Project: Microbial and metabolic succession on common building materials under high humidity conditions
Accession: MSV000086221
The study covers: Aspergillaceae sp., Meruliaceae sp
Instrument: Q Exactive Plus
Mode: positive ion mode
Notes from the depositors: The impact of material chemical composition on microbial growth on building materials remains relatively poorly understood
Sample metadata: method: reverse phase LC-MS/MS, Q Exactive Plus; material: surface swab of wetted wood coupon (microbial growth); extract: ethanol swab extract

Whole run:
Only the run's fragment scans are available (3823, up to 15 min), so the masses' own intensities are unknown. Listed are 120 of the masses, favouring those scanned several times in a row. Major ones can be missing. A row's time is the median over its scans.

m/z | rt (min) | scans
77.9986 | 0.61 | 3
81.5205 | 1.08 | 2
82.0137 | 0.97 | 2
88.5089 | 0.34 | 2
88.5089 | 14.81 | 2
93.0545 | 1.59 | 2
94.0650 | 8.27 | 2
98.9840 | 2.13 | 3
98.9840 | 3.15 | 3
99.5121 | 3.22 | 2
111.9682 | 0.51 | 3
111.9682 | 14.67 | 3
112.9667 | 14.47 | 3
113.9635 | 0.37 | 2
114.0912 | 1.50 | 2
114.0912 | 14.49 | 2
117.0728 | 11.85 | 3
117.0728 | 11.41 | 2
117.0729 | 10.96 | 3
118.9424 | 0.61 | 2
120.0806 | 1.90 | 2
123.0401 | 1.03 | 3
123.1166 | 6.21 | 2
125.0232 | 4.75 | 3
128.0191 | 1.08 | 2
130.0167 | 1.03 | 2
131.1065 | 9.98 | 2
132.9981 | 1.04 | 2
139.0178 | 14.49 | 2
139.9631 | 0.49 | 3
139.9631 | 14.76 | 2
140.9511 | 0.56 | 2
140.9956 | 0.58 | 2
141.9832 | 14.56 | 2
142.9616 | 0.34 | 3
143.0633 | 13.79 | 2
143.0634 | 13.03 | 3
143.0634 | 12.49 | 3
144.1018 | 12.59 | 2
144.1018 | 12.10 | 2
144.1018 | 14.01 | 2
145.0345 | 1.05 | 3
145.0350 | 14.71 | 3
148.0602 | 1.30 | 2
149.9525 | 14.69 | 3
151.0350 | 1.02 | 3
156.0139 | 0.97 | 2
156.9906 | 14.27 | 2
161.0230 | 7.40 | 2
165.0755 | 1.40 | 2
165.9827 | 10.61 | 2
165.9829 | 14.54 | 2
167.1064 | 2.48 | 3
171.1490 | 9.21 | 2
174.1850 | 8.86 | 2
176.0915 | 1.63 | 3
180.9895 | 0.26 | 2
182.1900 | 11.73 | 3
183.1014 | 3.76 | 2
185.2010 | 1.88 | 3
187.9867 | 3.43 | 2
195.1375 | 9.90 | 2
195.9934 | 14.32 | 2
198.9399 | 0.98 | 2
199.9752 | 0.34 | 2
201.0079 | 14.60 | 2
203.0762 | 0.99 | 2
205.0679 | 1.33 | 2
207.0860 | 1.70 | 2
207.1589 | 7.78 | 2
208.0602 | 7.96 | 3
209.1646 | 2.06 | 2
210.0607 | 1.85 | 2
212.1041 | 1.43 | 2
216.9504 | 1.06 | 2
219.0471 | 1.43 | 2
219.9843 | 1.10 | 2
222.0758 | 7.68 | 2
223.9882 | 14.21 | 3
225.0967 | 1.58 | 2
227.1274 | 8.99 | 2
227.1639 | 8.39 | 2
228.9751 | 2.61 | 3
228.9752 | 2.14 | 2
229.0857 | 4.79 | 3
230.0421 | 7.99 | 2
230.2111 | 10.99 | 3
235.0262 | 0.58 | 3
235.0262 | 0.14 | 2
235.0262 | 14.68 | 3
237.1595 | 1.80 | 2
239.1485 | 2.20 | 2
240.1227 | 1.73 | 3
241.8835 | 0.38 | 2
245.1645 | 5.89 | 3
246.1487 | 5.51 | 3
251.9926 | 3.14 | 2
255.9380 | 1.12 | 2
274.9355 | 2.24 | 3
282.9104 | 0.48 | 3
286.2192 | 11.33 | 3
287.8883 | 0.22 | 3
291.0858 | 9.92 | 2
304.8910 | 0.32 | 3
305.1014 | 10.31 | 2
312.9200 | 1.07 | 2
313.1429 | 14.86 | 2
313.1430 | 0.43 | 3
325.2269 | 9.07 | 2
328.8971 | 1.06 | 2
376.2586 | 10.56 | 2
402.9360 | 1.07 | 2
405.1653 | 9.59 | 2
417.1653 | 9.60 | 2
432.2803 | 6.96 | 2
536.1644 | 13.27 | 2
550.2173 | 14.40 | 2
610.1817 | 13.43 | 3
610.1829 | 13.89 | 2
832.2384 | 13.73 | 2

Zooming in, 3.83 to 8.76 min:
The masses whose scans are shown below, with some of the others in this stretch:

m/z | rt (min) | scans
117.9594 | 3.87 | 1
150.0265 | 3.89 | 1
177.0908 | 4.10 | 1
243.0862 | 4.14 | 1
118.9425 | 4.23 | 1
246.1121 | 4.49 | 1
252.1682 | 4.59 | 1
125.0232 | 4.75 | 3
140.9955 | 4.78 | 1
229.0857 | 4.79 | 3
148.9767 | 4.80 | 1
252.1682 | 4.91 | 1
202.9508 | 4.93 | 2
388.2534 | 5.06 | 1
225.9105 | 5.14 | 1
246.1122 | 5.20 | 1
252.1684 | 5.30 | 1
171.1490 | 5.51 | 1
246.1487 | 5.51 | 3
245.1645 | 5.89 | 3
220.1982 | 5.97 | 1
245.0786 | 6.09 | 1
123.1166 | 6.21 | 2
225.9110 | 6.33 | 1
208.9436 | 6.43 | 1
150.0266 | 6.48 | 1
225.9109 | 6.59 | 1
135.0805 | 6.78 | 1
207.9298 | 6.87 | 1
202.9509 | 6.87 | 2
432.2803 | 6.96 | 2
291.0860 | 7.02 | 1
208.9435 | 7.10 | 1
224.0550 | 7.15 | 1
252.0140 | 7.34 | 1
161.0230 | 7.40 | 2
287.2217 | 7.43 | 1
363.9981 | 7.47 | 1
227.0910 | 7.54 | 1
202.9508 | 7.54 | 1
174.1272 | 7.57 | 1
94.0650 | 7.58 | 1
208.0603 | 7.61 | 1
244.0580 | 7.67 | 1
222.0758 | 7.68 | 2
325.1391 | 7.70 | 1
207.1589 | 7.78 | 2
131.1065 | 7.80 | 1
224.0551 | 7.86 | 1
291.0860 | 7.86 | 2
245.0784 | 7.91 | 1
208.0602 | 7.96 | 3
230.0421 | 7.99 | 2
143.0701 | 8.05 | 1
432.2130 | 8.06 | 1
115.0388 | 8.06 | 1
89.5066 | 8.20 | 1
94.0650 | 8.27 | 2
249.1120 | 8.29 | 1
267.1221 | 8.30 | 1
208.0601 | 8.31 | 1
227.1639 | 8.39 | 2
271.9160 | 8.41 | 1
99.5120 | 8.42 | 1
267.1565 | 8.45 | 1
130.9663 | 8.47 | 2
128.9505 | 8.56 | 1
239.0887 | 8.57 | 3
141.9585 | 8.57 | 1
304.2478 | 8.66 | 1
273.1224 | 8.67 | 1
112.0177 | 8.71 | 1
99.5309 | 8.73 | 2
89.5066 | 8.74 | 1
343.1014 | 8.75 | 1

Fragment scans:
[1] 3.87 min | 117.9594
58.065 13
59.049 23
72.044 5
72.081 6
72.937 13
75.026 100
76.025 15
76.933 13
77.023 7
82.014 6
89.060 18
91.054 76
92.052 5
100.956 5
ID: Precursor loses CH3NO to 72.937.

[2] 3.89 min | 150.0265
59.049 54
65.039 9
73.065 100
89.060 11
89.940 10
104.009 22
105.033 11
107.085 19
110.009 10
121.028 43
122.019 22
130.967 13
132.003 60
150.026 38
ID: No annotation.

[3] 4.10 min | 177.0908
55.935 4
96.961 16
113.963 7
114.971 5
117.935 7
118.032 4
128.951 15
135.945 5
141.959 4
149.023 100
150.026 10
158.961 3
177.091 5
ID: The ion is C11H13O2+. Another ion of the same compound would help confirm this. Much of the strong signal is not assigned to this ion.

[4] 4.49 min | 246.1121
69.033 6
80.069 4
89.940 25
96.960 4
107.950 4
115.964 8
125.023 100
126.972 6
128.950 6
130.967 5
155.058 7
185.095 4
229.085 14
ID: Tentative composition C14H16NO3+. Another ion of the same compound would help confirm this. Estimated probability 0.64.
Peak assignments:
  229.085 C14H13O3+ (NH3 lost)
  125.023 C6H5O3+ (C8H11N lost)
  69.033 C4H5O+ (C10H11NO2 lost)

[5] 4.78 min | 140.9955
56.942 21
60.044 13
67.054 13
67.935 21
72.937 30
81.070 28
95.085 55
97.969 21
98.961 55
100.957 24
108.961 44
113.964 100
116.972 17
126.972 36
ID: Likely inorganic or metal-containing ion. Estimated probability 0.80.

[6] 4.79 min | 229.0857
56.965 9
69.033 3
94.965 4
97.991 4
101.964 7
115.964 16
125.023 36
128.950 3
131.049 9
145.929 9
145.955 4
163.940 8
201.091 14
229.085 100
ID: The ion is C14H13O3+. A better scan would help confirm this. Estimated probability 0.98.
Chance of each structure for C14H12O3 [M+H]+:
  Desmethoxyyangonin, COc1cc(C=Cc2ccccc2)oc(=O)c1 42%
  none of these 58%
Peak assignments:
  229.085 C14H13O3+ (precursor)
  201.091 C13H13O2+ (CO lost)
  131.049 C9H7O+ (C5H6O2 lost)
  125.023 C6H5O3+ (C8H8 lost)
  69.033 C4H5O+ (C10H8O2 lost)

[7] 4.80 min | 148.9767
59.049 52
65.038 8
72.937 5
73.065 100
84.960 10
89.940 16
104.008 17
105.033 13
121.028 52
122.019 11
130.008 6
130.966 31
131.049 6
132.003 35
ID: Precursor loses H2O to 130.966.

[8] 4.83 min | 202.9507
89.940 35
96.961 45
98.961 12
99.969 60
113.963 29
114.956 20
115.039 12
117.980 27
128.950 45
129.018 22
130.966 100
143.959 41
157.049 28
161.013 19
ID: Likely inorganic or metal-containing ion. Estimated probability 0.80.

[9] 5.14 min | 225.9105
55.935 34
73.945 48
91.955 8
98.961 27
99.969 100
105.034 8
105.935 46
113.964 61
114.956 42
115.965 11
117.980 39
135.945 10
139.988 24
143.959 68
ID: Likely inorganic or metal-containing ion. Estimated probability 0.65.

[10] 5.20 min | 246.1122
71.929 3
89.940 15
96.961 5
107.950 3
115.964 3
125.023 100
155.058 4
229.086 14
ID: The ion is C14H16NO3+. Another ion of the same compound would help confirm this. Estimated probability 0.91.
Peak assignments:
  229.086 C14H13O3+ (NH3 lost)
  125.023 C6H5O3+ (C8H11N lost)

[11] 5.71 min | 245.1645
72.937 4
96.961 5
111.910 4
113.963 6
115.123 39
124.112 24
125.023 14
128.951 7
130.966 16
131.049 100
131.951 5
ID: Likely formula C15H20N2O ([M+H]+, ion C15H21N2O+). Estimated probability 0.96. Likely class: Cinnamic acids and derivatives.
Chance of each structure for C15H20N2O [M+H]+:
  1-(4-ethylpiperazin-1-yl)-3-phenylprop-2-en-1-one, CCN1CCN(C(=O)C=Cc2ccccc2)CC1 8%
  1-(2,6-dimethylpiperazin-1-yl)-3-phenylprop-2-en-1-one, CC1CNCC(C)N1C(=O)C=Cc1ccccc1 3%
  none of these 89%
Peak assignments:
  131.049 C9H7O+ (C6H14N2 lost)
  124.112 C8H14N+ (C7H7NO lost)
  115.123 C6H15N2+ (C9H6O lost)

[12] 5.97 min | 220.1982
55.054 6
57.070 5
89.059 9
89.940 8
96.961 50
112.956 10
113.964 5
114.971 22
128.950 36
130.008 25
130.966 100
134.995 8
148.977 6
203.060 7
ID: Not annotated.

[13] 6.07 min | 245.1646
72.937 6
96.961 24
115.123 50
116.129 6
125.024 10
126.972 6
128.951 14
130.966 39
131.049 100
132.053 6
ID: Not annotated.

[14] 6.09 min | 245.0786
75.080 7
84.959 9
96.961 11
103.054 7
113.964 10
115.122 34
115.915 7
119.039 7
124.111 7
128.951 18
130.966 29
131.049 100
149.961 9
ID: Tentative composition C14H13O4+. Much of the strong signal is not assigned to this ion.

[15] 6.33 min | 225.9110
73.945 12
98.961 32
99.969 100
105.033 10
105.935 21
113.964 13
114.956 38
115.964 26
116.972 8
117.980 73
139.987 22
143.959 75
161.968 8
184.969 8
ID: Likely inorganic or metal-containing ion. Estimated probability 0.80.

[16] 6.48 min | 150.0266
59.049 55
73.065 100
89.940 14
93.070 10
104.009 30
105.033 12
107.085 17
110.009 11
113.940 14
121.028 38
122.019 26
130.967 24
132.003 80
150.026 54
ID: Unknown.

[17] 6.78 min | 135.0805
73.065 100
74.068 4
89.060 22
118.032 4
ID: The ion is C9H11O+.

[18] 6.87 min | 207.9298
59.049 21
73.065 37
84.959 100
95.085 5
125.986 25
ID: No confident match or formula.

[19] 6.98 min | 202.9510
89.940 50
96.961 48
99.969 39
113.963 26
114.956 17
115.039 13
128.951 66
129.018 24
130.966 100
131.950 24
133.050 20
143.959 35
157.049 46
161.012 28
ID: Likely inorganic or metal-containing ion. Estimated probability 0.80.

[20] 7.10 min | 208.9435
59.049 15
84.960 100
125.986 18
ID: Likely inorganic or metal-containing ion. Estimated probability 0.80.

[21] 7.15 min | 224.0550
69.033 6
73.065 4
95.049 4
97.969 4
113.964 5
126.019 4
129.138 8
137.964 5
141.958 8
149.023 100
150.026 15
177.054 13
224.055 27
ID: The ion is C10H10NO5+. Estimated probability 0.99.
Peak assignments:
  224.055 C10H10NO5+ (precursor)
  149.023 C8H5O3+ (C2H5NO2 lost)
  126.019 C5H4NO3+ (C5H6O2 lost)
  95.049 C6H7O+ (C4H3NO4 lost)
  69.033 C4H5O+ (C6H5NO4 lost)

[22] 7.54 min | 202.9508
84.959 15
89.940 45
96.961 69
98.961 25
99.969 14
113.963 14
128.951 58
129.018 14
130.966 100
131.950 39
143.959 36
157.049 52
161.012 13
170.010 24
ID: Likely inorganic or metal-containing ion. Estimated probability 0.80.

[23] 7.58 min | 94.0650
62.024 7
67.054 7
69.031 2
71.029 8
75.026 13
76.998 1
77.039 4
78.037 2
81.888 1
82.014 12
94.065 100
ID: The ion is C6H8N+.

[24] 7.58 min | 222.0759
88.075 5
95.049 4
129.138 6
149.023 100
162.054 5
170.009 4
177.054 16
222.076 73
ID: The ion is C11H12NO4+. Estimated probability 0.99.
Peak assignments:
  222.076 C11H12NO4+ (precursor)
  177.054 C10H9O3+ (CH3NO lost)
  162.054 C9H8NO2+ (C2H4O2 lost)
  149.023 C8H5O3+ (C3H7NO lost)
  95.049 C6H7O+ (C5H5NO3 lost)

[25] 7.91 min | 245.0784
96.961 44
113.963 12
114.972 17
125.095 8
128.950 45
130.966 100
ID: Tentative composition C12H14NaO4+. A better scan would help confirm this. Much of the strong signal is not assigned to this ion.

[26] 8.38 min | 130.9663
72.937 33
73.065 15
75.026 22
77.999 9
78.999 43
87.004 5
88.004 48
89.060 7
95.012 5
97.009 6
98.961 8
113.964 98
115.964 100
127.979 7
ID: Reads as iron adduct ion (FeC2H5NO2+). Estimated probability 0.97.

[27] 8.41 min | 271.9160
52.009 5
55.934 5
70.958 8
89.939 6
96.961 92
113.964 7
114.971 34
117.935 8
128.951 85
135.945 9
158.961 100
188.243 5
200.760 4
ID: Likely inorganic or metal-containing ion. Estimated probability 0.80.

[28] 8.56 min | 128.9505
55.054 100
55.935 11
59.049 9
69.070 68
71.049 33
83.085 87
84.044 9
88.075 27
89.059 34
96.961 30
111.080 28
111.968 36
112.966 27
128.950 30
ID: Tentative composition C2H3Cl2O2+. The call may need more than this one scan. Much of the strong signal is not assigned to this ion.

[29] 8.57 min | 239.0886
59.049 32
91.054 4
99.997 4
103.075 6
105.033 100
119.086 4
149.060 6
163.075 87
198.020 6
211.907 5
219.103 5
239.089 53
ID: Tentatively Lactone G (AA-DEG), O=C1CCCCC(=O)OCCOCCO1 (C10H16O5, [M+Na]+). Another ion of the same compound would help confirm this. Estimated probability 0.58.
Peak assignments:
  239.089 C10H16NaO5+ (precursor)
  163.075 C10H11O2+
  149.060 C9H9O2+
  119.086 C9H11+
  105.033 C7H5O+
  103.075 C5H11O2+ (C5H5NaO3 lost)
  91.054 C7H7+
  59.049 C3H7O+ (C7H9NaO4 lost)

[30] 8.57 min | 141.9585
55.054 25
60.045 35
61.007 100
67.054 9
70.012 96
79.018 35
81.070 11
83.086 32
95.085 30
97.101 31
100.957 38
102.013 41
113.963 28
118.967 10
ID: Reads as iron adduct ion (FeC3H4NO2+). A better scan would help confirm this. Estimated probability 0.95.

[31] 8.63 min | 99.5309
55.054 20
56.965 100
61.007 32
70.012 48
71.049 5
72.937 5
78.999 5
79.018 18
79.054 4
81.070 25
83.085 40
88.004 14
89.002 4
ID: Unknown.

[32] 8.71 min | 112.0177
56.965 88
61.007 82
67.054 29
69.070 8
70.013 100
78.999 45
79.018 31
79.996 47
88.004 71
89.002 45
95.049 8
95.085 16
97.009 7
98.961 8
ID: Unknown.

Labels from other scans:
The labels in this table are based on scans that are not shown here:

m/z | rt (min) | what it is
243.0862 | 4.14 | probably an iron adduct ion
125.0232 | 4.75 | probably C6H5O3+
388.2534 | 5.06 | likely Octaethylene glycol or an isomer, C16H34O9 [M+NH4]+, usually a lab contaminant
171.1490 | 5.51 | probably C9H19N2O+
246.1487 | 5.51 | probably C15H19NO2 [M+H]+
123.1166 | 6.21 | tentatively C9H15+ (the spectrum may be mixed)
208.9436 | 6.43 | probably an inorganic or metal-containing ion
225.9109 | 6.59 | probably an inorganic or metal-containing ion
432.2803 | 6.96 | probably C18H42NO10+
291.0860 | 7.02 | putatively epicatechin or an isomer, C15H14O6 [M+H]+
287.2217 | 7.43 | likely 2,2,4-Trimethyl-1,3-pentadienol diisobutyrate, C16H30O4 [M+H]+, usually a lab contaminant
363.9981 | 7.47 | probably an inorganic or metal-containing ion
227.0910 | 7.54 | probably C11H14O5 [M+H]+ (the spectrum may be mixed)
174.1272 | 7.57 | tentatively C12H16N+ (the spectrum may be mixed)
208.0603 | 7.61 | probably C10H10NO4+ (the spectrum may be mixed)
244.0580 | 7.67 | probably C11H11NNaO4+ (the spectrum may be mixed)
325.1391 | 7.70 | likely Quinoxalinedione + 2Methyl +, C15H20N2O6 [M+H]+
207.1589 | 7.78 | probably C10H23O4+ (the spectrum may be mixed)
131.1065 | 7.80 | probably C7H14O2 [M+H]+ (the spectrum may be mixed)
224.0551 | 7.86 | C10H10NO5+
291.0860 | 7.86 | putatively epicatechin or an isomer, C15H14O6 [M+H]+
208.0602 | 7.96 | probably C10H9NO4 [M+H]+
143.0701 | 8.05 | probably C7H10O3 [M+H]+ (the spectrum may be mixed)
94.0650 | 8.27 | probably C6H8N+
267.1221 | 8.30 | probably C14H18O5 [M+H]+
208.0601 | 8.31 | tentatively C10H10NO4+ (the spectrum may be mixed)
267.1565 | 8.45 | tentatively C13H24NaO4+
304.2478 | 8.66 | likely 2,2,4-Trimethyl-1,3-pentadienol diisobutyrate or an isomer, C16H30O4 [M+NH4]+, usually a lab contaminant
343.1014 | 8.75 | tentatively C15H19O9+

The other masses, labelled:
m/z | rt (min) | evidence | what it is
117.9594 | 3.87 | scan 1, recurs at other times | unknown (perhaps background, or a peak's tail)
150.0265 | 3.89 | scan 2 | unknown
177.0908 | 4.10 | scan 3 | probably C11H13O2+ (the spectrum may be mixed)
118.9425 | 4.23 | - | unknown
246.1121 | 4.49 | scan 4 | tentatively C14H16NO3+
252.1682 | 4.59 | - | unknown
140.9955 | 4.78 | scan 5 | probably an inorganic or metal-containing ion
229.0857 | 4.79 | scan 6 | probably C14H13O3+
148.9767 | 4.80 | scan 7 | unknown
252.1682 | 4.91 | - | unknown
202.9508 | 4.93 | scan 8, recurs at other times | probably an inorganic or metal-containing ion (perhaps background, or a peak's tail)
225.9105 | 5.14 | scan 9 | probably an inorganic or metal-containing ion
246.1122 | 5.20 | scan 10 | probably C14H16NO3+
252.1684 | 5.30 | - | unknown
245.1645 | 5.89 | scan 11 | probably C15H20N2O [M+H]+
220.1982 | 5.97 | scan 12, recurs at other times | unknown (perhaps background, or a peak's tail)
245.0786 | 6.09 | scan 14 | tentatively C14H13O4+ (the spectrum may be mixed)
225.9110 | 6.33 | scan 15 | probably an inorganic or metal-containing ion
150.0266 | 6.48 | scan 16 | unknown
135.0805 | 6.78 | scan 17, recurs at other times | probably C9H11O+ (perhaps background, or a peak's tail)
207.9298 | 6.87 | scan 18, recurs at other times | unknown (perhaps background, or a peak's tail)
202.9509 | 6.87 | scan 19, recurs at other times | probably an inorganic or metal-containing ion (perhaps background, or a peak's tail)
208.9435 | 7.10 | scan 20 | probably an inorganic or metal-containing ion
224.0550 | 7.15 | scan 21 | C10H10NO5+
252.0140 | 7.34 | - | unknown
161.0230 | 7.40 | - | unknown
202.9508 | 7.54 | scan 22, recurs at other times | probably an inorganic or metal-containing ion (perhaps background, or a peak's tail)
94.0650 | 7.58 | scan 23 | probably C6H8N+
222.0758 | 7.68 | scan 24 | C11H12NO4+
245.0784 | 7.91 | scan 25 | tentatively C12H14NaO4+ (the spectrum may be mixed)
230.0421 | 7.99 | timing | probably [M+Na]+ of the molecule that gives 208.0602 (C10H9NO4)
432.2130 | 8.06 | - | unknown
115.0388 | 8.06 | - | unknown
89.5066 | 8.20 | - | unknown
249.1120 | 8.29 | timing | probably [M+H-H2O]+ of the molecule that gives 267.1221 (C14H18O5)
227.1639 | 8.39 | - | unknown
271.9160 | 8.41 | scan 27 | probably an inorganic or metal-containing ion
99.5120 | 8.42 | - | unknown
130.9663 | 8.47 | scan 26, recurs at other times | probably an iron adduct ion (perhaps background, or a peak's tail)
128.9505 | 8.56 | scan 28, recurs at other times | tentatively C2H3Cl2O2+ (the spectrum may be mixed) (perhaps background, or a peak's tail)
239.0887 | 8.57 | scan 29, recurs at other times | tentatively Lactone G (AA-DEG), C10H16O5 [M+Na]+, usually a lab contaminant (perhaps background, or a peak's tail)
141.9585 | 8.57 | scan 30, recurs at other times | probably an iron adduct ion (perhaps background, or a peak's tail)
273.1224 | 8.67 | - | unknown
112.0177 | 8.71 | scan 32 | unknown
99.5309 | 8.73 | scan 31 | unknown
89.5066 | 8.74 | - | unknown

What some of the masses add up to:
- At 7.96 min, 2 masses probably come from one molecule, C10H9NO4: 208.0602 [M+H]+ and 230.0421 [M+Na]+.
- At 8.30 min, 2 masses probably come from one molecule, C14H18O5: 267.1221 [M+H]+ and 249.1120 [M+H-H2O]+.